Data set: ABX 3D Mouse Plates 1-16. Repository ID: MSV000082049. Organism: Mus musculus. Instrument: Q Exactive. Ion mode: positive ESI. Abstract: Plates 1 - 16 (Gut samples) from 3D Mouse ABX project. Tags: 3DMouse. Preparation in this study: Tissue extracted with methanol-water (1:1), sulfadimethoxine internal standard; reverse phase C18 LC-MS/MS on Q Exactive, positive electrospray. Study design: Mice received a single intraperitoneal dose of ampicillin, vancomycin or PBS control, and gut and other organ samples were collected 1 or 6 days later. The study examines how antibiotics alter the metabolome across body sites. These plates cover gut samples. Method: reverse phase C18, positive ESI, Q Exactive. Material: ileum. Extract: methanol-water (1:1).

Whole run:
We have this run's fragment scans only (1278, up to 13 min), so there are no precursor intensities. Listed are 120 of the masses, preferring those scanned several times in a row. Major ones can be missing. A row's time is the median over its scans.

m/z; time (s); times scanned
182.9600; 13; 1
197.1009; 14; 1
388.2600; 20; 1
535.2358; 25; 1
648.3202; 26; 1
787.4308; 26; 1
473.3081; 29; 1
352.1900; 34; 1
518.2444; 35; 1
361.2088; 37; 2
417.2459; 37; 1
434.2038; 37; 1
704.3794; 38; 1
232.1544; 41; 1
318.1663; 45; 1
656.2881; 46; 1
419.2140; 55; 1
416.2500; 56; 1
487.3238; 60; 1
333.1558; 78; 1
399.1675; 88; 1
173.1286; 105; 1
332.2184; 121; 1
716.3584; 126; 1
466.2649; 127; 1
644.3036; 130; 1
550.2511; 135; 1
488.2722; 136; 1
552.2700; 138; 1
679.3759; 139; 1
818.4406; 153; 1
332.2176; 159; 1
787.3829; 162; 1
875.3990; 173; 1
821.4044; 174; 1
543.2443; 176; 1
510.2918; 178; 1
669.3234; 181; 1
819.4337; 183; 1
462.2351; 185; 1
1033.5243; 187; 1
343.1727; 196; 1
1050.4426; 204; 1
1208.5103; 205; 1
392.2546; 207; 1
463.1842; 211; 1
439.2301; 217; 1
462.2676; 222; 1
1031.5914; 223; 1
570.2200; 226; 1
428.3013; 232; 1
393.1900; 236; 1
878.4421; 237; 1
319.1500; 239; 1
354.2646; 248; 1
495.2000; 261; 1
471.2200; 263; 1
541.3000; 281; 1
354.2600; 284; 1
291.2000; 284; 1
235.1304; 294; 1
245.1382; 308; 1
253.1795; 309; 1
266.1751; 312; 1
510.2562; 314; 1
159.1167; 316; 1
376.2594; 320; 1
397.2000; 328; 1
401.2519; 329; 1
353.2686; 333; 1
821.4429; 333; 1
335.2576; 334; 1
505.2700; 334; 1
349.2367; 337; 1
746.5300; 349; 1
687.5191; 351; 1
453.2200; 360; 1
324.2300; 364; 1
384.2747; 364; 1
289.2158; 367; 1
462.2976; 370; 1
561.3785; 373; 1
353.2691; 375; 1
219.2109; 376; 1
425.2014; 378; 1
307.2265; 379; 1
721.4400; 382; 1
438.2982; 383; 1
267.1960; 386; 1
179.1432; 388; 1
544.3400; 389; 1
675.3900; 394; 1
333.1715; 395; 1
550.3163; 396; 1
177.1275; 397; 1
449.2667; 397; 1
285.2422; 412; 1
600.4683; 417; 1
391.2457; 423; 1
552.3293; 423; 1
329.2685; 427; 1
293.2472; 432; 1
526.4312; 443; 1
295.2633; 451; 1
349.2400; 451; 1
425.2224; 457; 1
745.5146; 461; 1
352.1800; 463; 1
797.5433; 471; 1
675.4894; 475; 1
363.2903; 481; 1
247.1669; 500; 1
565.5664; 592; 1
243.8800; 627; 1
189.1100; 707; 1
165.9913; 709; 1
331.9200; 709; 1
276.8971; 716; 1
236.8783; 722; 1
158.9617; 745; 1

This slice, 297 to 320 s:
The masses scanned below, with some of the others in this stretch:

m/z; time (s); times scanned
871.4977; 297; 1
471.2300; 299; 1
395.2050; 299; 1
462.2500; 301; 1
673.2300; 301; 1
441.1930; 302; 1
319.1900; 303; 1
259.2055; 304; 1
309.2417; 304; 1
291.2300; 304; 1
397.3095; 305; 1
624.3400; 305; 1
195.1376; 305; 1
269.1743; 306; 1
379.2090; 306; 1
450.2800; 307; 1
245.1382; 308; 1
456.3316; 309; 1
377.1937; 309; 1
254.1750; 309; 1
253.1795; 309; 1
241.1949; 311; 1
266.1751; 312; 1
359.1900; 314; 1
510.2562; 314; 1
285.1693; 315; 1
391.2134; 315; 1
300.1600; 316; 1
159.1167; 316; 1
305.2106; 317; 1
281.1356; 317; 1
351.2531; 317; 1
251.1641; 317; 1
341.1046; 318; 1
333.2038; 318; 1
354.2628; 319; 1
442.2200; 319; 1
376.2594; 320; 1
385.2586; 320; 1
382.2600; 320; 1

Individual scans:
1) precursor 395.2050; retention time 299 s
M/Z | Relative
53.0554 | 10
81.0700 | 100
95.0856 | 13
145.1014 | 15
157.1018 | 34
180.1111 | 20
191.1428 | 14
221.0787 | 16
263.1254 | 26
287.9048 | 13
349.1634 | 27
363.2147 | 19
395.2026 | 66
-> Neutral losses: C2H6O to 349.1634. Fragments with one fitting formula: 157.1018 C12H13+, 145.1014 C11H13+, 95.0856 C7H11+, 81.0700 C6H9+. No formula scored well. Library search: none.

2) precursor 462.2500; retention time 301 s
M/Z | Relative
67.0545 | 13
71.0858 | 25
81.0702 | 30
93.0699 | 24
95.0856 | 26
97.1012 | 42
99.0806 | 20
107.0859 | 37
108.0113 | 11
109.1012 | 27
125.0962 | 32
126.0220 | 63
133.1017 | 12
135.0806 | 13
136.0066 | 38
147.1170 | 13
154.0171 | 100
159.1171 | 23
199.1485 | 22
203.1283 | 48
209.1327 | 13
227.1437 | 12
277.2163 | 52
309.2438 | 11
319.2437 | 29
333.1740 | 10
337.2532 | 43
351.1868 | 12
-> Fragments with one fitting formula: 159.1171 C12H15+, 147.1170 C11H15+, 135.0806 C9H11O+, 133.1017 C10H13+, 125.0962 C8H13O+, 109.1012 C8H13+, 107.0859 C8H11+, 99.0806 C6H11O+, 97.1012 C7H13+, 95.0856 C7H11+, 93.0699 C7H9+, 81.0702 C6H9+, 71.0858 C5H11+, 67.0545 C5H7+. No formula scored well. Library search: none. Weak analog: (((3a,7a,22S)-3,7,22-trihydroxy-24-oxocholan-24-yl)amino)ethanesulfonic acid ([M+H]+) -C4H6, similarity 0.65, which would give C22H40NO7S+.

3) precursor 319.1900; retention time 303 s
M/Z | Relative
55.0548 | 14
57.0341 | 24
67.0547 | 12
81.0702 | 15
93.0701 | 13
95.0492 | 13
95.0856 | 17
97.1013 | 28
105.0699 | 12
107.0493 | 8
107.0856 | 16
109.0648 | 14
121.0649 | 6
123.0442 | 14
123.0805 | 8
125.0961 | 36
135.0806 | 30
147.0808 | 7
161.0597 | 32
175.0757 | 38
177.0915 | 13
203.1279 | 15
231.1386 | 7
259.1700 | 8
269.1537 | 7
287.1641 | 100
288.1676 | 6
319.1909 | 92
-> Tentative composition C19H27O4+. Confidence 0.53.
Fragment ions: 55.0548 = C4H7+; 57.0341 = C3H5O+; 67.0547 = C5H7+; 81.0702 = C6H9+; 93.0701 = C7H9+; 95.0492 = C6H7O+; 95.0856 = C7H11+; 97.1013 = C7H13+; 105.0699 = C8H9+; 107.0493 = C7H7O+; 107.0856 = C8H11+; 109.0648 = C7H9O+; 121.0649 = C8H9O+; 123.0442 = C7H7O2+; 123.0805 = C8H11O+; 125.0961 = C8H13O+; 135.0806 = C9H11O+; 147.0808 = C10H11O+; 161.0597 = C10H9O2+; 175.0757 = C11H11O2+; 177.0915 = C11H13O2+; 203.1279 = C10H19O4+; 231.1386 = C15H19O2+; 259.1700 = C17H23O2+; 269.1537 = C18H21O2+; 287.1641 = C18H23O3+; 319.1909 = precursor

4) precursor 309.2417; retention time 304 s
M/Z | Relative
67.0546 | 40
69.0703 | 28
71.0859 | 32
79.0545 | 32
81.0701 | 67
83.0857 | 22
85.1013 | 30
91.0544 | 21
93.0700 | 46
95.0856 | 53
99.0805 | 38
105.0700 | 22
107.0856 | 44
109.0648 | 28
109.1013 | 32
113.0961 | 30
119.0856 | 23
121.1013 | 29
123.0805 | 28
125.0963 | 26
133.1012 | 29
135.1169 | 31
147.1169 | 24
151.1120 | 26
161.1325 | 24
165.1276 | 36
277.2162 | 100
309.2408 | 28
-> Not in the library, but it fragments like FA 18:3;O offset by +14.0157 = +CH2. That gives C19H32O3 ([M+H]+). Likely change: one more CH2 (methylated form or homolog). The scaffold is a hypothesis.
Fragment ions: 67.0546 = C5H7+; 69.0703 = C5H9+; 71.0859 = C5H11+; 79.0545 = C6H7+; 81.0701 = C6H9+; 83.0857 = C6H11+; 85.1013 = C6H13+; 91.0544 = C7H7+; 93.0700 = C7H9+; 95.0856 = C7H11+; 99.0805 = C6H11O+; 105.0700 = C8H9+; 107.0856 = C8H11+; 109.0648 = C7H9O+; 109.1013 = C8H13+; 113.0961 = C7H13O+; 119.0856 = C9H11+; 121.1013 = C9H13+; 123.0805 = C8H11O+; 125.0963 = C8H13O+; 133.1012 = C10H13+; 135.1169 = C10H15+; 147.1169 = C11H15+; 151.1120 = C10H15O+; 161.1325 = C12H17+; 165.1276 = C11H17O+; 277.2162 = C18H29O2+; 309.2408 = precursor

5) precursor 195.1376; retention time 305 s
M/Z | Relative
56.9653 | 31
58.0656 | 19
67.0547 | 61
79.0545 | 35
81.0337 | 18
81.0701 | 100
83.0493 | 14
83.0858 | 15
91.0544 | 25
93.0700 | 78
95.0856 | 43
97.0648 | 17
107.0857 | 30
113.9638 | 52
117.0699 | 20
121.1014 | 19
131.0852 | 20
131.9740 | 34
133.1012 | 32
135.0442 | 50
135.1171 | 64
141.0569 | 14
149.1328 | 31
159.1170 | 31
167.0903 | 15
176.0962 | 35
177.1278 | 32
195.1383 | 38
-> Ion formula C12H19O2+; adduct and structure open. Confidence 1.00.
Fragment ions: 67.0547 = C5H7+; 79.0545 = C6H7+; 81.0337 = C5H5O+; 81.0701 = C6H9+; 83.0493 = C5H7O+; 83.0858 = C6H11+; 91.0544 = C7H7+; 93.0700 = C7H9+; 95.0856 = C7H11+; 97.0648 = C6H9O+; 107.0857 = C8H11+; 117.0699 = C9H9+; 121.1014 = C9H13+; 131.0852 = C10H11+; 133.1012 = C10H13+; 135.1171 = C10H15+; 149.1328 = C11H17+; 159.1170 = C12H15+; 177.1278 = C12H17O+; 195.1383 = precursor

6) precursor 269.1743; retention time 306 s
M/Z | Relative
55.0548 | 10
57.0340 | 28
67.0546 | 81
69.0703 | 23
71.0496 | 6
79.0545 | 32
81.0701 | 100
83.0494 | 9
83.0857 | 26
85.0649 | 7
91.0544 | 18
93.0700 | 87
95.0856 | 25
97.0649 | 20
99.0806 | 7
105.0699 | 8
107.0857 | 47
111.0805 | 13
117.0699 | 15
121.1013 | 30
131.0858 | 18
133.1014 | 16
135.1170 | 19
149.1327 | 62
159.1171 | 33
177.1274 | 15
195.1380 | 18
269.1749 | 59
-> Ion formula C15H25O4+; adduct and structure open. Confidence 1.00.
Fragment ions: 55.0548 = C4H7+; 57.0340 = C3H5O+; 67.0546 = C5H7+; 69.0703 = C5H9+; 71.0496 = C4H7O+; 79.0545 = C6H7+; 81.0701 = C6H9+; 83.0494 = C5H7O+; 83.0857 = C6H11+; 85.0649 = C5H9O+; 91.0544 = C7H7+; 93.0700 = C7H9+; 95.0856 = C7H11+; 97.0649 = C6H9O+; 99.0806 = C6H11O+; 105.0699 = C8H9+; 107.0857 = C8H11+; 111.0805 = C7H11O+; 117.0699 = C9H9+; 121.1013 = C9H13+; 131.0858 = C10H11+; 133.1014 = C10H13+; 135.1170 = C10H15+; 149.1327 = C11H17+; 159.1171 = C12H15+; 177.1274 = C12H17O+; 195.1380 = C12H19O2+; 269.1749 = precursor

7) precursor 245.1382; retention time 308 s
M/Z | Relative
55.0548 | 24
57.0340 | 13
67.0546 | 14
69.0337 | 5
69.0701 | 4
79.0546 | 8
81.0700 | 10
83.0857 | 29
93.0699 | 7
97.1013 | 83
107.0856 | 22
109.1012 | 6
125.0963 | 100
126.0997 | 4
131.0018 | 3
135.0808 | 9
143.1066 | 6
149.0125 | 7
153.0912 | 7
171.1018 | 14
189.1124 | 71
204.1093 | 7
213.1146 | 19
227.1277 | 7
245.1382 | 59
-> Level 3: related to the [M+H]+ ion of Diethyl 2-methyl-3-oxosuccinate, CCOC(=O)C(=O)C(C)C(=O)OCC, with +C3H6 (+42.0470 Da). Ion C12H21O5+, neutral C12H20O5. The link is tentative.
Fragment ions: 55.0548 = C4H7+; 57.0340 = C3H5O+; 67.0546 = C5H7+; 69.0337 = C4H5O+; 69.0701 = C5H9+; 79.0546 = C6H7+; 81.0700 = C6H9+; 83.0857 = C6H11+; 93.0699 = C7H9+; 97.1013 = C7H13+; 107.0856 = C8H11+; 109.1012 = C8H13+; 125.0963 = C8H13O+; 135.0808 = C9H11O+; 153.0912 = C9H13O2+; 171.1018 = C9H15O3+; 189.1124 = C9H17O4+; 245.1382 = precursor

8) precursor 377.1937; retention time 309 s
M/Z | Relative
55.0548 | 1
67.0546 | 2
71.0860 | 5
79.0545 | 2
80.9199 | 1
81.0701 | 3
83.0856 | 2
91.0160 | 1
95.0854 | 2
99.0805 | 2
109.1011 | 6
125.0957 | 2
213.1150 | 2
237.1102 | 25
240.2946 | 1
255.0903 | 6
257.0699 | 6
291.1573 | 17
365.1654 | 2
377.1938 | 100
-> Tentative composition C19H30NaO6+. Confidence 0.56.
Fragment ions: 55.0548 = C4H7+; 67.0546 = C5H7+; 71.0860 = C5H11+; 79.0545 = C6H7+; 81.0701 = C6H9+; 83.0856 = C6H11+; 91.0160 = C4H4NaO+; 95.0854 = C7H11+; 99.0805 = C6H11O+; 109.1011 = C8H13+; 125.0957 = C8H13O+; 237.1102 = C11H18NaO4+; 291.1573 = C15H24NaO4+; 377.1938 = precursor

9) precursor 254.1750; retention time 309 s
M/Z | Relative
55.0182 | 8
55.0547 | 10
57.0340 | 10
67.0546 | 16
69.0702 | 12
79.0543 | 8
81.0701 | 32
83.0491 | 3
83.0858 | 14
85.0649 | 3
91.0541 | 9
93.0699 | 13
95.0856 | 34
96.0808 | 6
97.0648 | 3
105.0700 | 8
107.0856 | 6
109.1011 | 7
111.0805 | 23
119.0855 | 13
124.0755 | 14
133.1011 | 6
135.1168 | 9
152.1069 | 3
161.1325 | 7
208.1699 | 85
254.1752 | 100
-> Ion formula C14H24NO3+; adduct and structure open. Confidence 0.99.
Fragment ions: 55.0182 = C3H3O+; 55.0547 = C4H7+; 57.0340 = C3H5O+; 67.0546 = C5H7+; 69.0702 = C5H9+; 79.0543 = C6H7+; 81.0701 = C6H9+; 83.0858 = C6H11+; 91.0541 = C7H7+; 93.0699 = C7H9+; 95.0856 = C7H11+; 96.0808 = C6H10N+; 105.0700 = C8H9+; 107.0856 = C8H11+; 109.1011 = C8H13+; 111.0805 = C7H11O+; 119.0855 = C9H11+; 124.0755 = C7H10NO+; 133.1011 = C10H13+; 135.1168 = C10H15+; 161.1325 = C12H17+; 208.1699 = C13H22NO+; 254.1752 = precursor

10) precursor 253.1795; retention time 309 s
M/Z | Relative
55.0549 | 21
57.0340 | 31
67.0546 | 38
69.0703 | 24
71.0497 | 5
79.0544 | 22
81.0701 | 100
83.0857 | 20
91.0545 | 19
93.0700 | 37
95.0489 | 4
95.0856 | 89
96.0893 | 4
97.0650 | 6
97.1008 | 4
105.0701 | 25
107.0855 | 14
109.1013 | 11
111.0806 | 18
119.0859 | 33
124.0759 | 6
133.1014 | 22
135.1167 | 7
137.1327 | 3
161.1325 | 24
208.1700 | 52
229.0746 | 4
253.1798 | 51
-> Ion formula C15H25O3+; adduct and structure open. Confidence 1.00.
Fragment ions: 55.0549 = C4H7+; 57.0340 = C3H5O+; 67.0546 = C5H7+; 69.0703 = C5H9+; 71.0497 = C4H7O+; 79.0544 = C6H7+; 81.0701 = C6H9+; 83.0857 = C6H11+; 91.0545 = C7H7+; 93.0700 = C7H9+; 95.0489 = C6H7O+; 95.0856 = C7H11+; 97.0650 = C6H9O+; 97.1008 = C7H13+; 105.0701 = C8H9+; 107.0855 = C8H11+; 109.1013 = C8H13+; 111.0806 = C7H11O+; 119.0859 = C9H11+; 133.1014 = C10H13+; 135.1167 = C10H15+; 161.1325 = C12H17+; 253.1798 = precursor

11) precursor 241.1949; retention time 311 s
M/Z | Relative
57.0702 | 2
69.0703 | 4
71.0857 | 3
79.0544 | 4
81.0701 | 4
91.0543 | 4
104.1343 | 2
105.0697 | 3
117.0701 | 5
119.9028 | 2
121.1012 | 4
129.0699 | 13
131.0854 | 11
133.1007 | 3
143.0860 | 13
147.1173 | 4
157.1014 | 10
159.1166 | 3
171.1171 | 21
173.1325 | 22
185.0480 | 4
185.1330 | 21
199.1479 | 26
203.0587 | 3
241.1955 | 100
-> Ion formula C18H25+; adduct and structure open. Confidence 0.99.
Fragment ions: 57.0702 = C4H9+; 69.0703 = C5H9+; 71.0857 = C5H11+; 79.0544 = C6H7+; 81.0701 = C6H9+; 91.0543 = C7H7+; 105.0697 = C8H9+; 117.0701 = C9H9+; 121.1012 = C9H13+; 129.0699 = C10H9+; 131.0854 = C10H11+; 133.1007 = C10H13+; 143.0860 = C11H11+; 147.1173 = C11H15+; 157.1014 = C12H13+; 159.1166 = C12H15+; 171.1171 = C13H15+; 173.1325 = C13H17+; 185.1330 = C14H17+; 199.1479 = C15H19+; 241.1955 = precursor

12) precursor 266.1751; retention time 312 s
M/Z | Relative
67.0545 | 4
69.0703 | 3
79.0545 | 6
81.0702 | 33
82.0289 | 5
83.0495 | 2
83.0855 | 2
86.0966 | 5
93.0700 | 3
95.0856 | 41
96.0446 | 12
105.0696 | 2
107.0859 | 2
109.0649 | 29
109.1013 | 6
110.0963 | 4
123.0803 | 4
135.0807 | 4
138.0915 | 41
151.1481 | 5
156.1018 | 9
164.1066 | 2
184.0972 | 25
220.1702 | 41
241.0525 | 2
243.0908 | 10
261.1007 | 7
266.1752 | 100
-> Ion formula C15H24NO3+; adduct and structure open. Confidence 0.99.
Fragment ions: 67.0545 = C5H7+; 69.0703 = C5H9+; 79.0545 = C6H7+; 81.0702 = C6H9+; 82.0289 = C4H4NO+; 83.0495 = C5H7O+; 83.0855 = C6H11+; 86.0966 = C5H12N+; 93.0700 = C7H9+; 95.0856 = C7H11+; 96.0446 = C5H6NO+; 105.0696 = C8H9+; 107.0859 = C8H11+; 109.0649 = C7H9O+; 109.1013 = C8H13+; 110.0963 = C7H12N+; 123.0803 = C8H11O+; 135.0807 = C9H11O+; 138.0915 = C8H12NO+; 151.1481 = C11H19+; 156.1018 = C8H14NO2+; 164.1066 = C10H14NO+; 184.0972 = C9H14NO3+; 220.1702 = C14H22NO+; 266.1752 = precursor

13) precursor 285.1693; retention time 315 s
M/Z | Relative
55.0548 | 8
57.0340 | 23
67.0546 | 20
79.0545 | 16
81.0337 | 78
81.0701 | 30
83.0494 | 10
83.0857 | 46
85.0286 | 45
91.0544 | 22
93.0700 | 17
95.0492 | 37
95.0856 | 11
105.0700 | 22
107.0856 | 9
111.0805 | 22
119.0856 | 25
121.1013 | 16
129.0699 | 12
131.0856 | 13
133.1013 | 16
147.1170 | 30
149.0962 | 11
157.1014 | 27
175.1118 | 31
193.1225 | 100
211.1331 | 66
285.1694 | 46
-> Likely formula C15H24O5 ([M+H]+, ion C15H25O5+). Confidence 0.73.
Structure candidates for C15H24O5 [M+H]+, most likely first: O=C(CCCCCCCc1ccco1)OCC(O)CO (in silico): 0.11; CCC=CCC1C(=O)CCC1CC(=O)OCC(O)CO: 0.10; other: 0.79
Fragment ions: 55.0548 = C4H7+; 57.0340 = C3H5O+; 67.0546 = C5H7+; 79.0545 = C6H7+; 81.0337 = C5H5O+; 81.0701 = C6H9+; 83.0494 = C5H7O+; 83.0857 = C6H11+; 85.0286 = C4H5O2+; 91.0544 = C7H7+; 93.0700 = C7H9+; 95.0492 = C6H7O+; 95.0856 = C7H11+; 105.0700 = C8H9+; 107.0856 = C8H11+; 111.0805 = C7H11O+; 119.0856 = C9H11+; 121.1013 = C9H13+; 129.0699 = C10H9+; 131.0856 = C10H11+; 133.1013 = C10H13+; 147.1170 = C11H15+; 149.0962 = C10H13O+; 157.1014 = C12H13+; 175.1118 = C12H15O+; 193.1225 = C12H17O2+; 211.1331 = C12H19O3+; 285.1694 = precursor

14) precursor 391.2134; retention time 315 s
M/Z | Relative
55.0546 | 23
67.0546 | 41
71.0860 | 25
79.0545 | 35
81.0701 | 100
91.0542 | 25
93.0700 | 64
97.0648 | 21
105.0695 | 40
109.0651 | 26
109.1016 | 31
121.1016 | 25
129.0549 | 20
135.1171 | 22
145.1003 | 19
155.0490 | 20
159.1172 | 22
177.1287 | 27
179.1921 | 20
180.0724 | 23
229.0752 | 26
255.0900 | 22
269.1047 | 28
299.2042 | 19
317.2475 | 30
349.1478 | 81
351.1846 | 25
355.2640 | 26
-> Fragments with one fitting formula: 159.1172 C12H15+, 135.1171 C10H15+, 129.0549 C6H9O3+, 121.1016 C9H13+, 109.1016 C8H13+, 109.0651 C7H9O+, 105.0695 C8H9+, 97.0648 C6H9O+, 93.0700 C7H9+, 91.0542 C7H7+, 81.0701 C6H9+, 79.0545 C6H7+, 71.0860 C5H11+, 67.0546 C5H7+, 55.0546 C4H7+. Possible markers: 91.0542 (benzyl or tropylium). No formula scored well. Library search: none.

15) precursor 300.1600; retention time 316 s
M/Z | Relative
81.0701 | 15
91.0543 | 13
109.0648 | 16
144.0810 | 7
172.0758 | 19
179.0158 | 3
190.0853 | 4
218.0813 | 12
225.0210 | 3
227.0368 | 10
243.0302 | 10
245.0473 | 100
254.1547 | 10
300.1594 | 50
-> Likely formula C18H21NO3 ([M+H]+, ion C18H22NO3+).

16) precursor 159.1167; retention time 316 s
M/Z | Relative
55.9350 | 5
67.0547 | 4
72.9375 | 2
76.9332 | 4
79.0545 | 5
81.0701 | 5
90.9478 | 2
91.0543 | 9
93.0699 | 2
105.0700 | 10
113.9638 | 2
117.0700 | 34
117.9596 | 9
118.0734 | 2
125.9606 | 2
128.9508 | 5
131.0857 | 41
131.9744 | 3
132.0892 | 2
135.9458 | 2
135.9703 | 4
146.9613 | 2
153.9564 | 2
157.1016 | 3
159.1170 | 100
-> Ion formula C12H15+; adduct and structure open. Confidence 1.00.
Fragment ions: 67.0547 = C5H7+; 79.0545 = C6H7+; 81.0701 = C6H9+; 91.0543 = C7H7+; 93.0699 = C7H9+; 105.0700 = C8H9+; 117.0700 = C9H9+; 131.0857 = C10H11+; 159.1170 = precursor

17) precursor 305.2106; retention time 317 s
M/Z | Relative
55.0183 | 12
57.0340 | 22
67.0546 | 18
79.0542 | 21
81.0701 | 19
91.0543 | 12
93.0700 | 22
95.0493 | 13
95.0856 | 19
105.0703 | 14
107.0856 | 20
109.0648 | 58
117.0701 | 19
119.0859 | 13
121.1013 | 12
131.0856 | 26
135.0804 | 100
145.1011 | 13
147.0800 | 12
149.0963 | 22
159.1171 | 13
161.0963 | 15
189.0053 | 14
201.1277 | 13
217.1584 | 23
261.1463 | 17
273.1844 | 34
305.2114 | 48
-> Ion formula C19H29O3+; adduct and structure open. Confidence 0.95.
Fragment ions: 55.0183 = C3H3O+; 57.0340 = C3H5O+; 67.0546 = C5H7+; 79.0542 = C6H7+; 81.0701 = C6H9+; 91.0543 = C7H7+; 93.0700 = C7H9+; 95.0493 = C6H7O+; 95.0856 = C7H11+; 105.0703 = C8H9+; 107.0856 = C8H11+; 109.0648 = C7H9O+; 117.0701 = C9H9+; 119.0859 = C9H11+; 121.1013 = C9H13+; 131.0856 = C10H11+; 135.0804 = C9H11O+; 145.1011 = C11H13+; 147.0800 = C10H11O+; 149.0963 = C10H13O+; 159.1171 = C12H15+; 161.0963 = C11H13O+; 201.1277 = C14H17O+; 217.1584 = C15H21O+; 273.1844 = C18H25O2+; 305.2114 = precursor

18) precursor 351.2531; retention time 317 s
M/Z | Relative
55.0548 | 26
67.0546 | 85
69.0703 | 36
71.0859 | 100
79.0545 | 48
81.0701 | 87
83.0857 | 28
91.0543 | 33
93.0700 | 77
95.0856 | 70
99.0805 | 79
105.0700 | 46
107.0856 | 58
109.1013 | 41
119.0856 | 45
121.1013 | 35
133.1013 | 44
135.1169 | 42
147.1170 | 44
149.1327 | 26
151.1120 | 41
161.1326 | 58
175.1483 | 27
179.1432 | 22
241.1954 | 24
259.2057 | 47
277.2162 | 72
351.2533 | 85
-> Ion formula C21H35O4+; adduct and structure open. Confidence 1.00.
Fragment ions: 55.0548 = C4H7+; 67.0546 = C5H7+; 69.0703 = C5H9+; 71.0859 = C5H11+; 79.0545 = C6H7+; 81.0701 = C6H9+; 83.0857 = C6H11+; 91.0543 = C7H7+; 93.0700 = C7H9+; 95.0856 = C7H11+; 99.0805 = C6H11O+; 105.0700 = C8H9+; 107.0856 = C8H11+; 109.1013 = C8H13+; 119.0856 = C9H11+; 121.1013 = C9H13+; 133.1013 = C10H13+; 135.1169 = C10H15+; 147.1170 = C11H15+; 149.1327 = C11H17+; 151.1120 = C10H15O+; 161.1326 = C12H17+; 175.1483 = C13H19+; 179.1432 = C12H19O+; 241.1954 = C18H25+; 259.2057 = C18H27O+; 277.2162 = C18H29O2+; 351.2533 = precursor

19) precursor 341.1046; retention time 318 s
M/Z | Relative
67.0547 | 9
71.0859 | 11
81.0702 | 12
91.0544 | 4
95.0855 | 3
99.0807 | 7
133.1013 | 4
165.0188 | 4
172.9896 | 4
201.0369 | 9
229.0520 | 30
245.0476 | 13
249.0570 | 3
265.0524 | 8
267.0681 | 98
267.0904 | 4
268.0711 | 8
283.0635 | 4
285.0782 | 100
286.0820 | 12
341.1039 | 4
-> Fragments with one fitting formula: 99.0807 C6H11O+, 81.0702 C6H9+, 71.0859 C5H11+, 67.0547 C5H7+. No formula scored well. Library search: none.

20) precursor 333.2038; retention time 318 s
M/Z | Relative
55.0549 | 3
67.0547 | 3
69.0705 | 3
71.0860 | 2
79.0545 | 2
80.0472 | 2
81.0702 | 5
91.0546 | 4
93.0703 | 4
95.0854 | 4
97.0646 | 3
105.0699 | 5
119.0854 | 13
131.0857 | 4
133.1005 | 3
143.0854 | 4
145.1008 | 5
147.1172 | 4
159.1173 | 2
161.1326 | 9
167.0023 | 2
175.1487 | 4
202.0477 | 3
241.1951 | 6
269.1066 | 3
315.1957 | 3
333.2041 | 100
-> Tentative composition C18H30NaO4+. Confidence 0.79.
Fragment ions: 55.0549 = C4H7+; 67.0547 = C5H7+; 69.0705 = C5H9+; 71.0860 = C5H11+; 79.0545 = C6H7+; 81.0702 = C6H9+; 91.0546 = C7H7+; 93.0703 = C7H9+; 95.0854 = C7H11+; 97.0646 = C6H9O+; 105.0699 = C8H9+; 119.0854 = C9H11+; 131.0857 = C10H11+; 133.1005 = C10H13+; 143.0854 = C11H11+; 145.1008 = C11H13+; 147.1172 = C11H15+; 159.1173 = C12H15+; 161.1326 = C12H17+; 175.1487 = C13H19+; 241.1951 = C18H25+; 333.2041 = precursor

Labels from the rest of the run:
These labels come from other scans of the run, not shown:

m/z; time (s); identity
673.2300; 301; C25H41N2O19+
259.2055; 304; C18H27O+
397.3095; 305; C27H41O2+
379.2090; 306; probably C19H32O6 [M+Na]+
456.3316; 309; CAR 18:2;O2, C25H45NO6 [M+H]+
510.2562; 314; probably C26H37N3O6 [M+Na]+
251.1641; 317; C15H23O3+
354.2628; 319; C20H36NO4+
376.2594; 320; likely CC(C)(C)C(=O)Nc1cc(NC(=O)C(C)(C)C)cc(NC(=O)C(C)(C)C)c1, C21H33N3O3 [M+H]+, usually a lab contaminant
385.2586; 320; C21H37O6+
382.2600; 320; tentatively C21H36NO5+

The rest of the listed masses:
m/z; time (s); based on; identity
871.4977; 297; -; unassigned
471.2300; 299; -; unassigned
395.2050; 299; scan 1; unassigned
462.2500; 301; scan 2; unassigned
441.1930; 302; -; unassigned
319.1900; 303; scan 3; tentatively C19H27O4+
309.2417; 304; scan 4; probably C19H32O3 [M+H]+
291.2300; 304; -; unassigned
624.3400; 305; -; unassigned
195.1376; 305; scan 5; C12H19O2+
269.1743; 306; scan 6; C15H25O4+
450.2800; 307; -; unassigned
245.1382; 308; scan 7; probably C12H20O5 [M+H]+
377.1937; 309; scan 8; tentatively C19H30NaO6+
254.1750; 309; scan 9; C14H24NO3+
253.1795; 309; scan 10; C15H25O3+
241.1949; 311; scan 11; C18H25+
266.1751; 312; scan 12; C15H24NO3+
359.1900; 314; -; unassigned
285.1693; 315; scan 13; probably C15H24O5 [M+H]+
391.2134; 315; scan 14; unassigned
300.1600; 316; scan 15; probably C18H21NO3 [M+H]+
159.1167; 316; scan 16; C12H15+
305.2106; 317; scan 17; C19H29O3+
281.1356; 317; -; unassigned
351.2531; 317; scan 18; C21H35O4+
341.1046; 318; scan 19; unassigned
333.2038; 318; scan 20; tentatively C18H30NaO4+
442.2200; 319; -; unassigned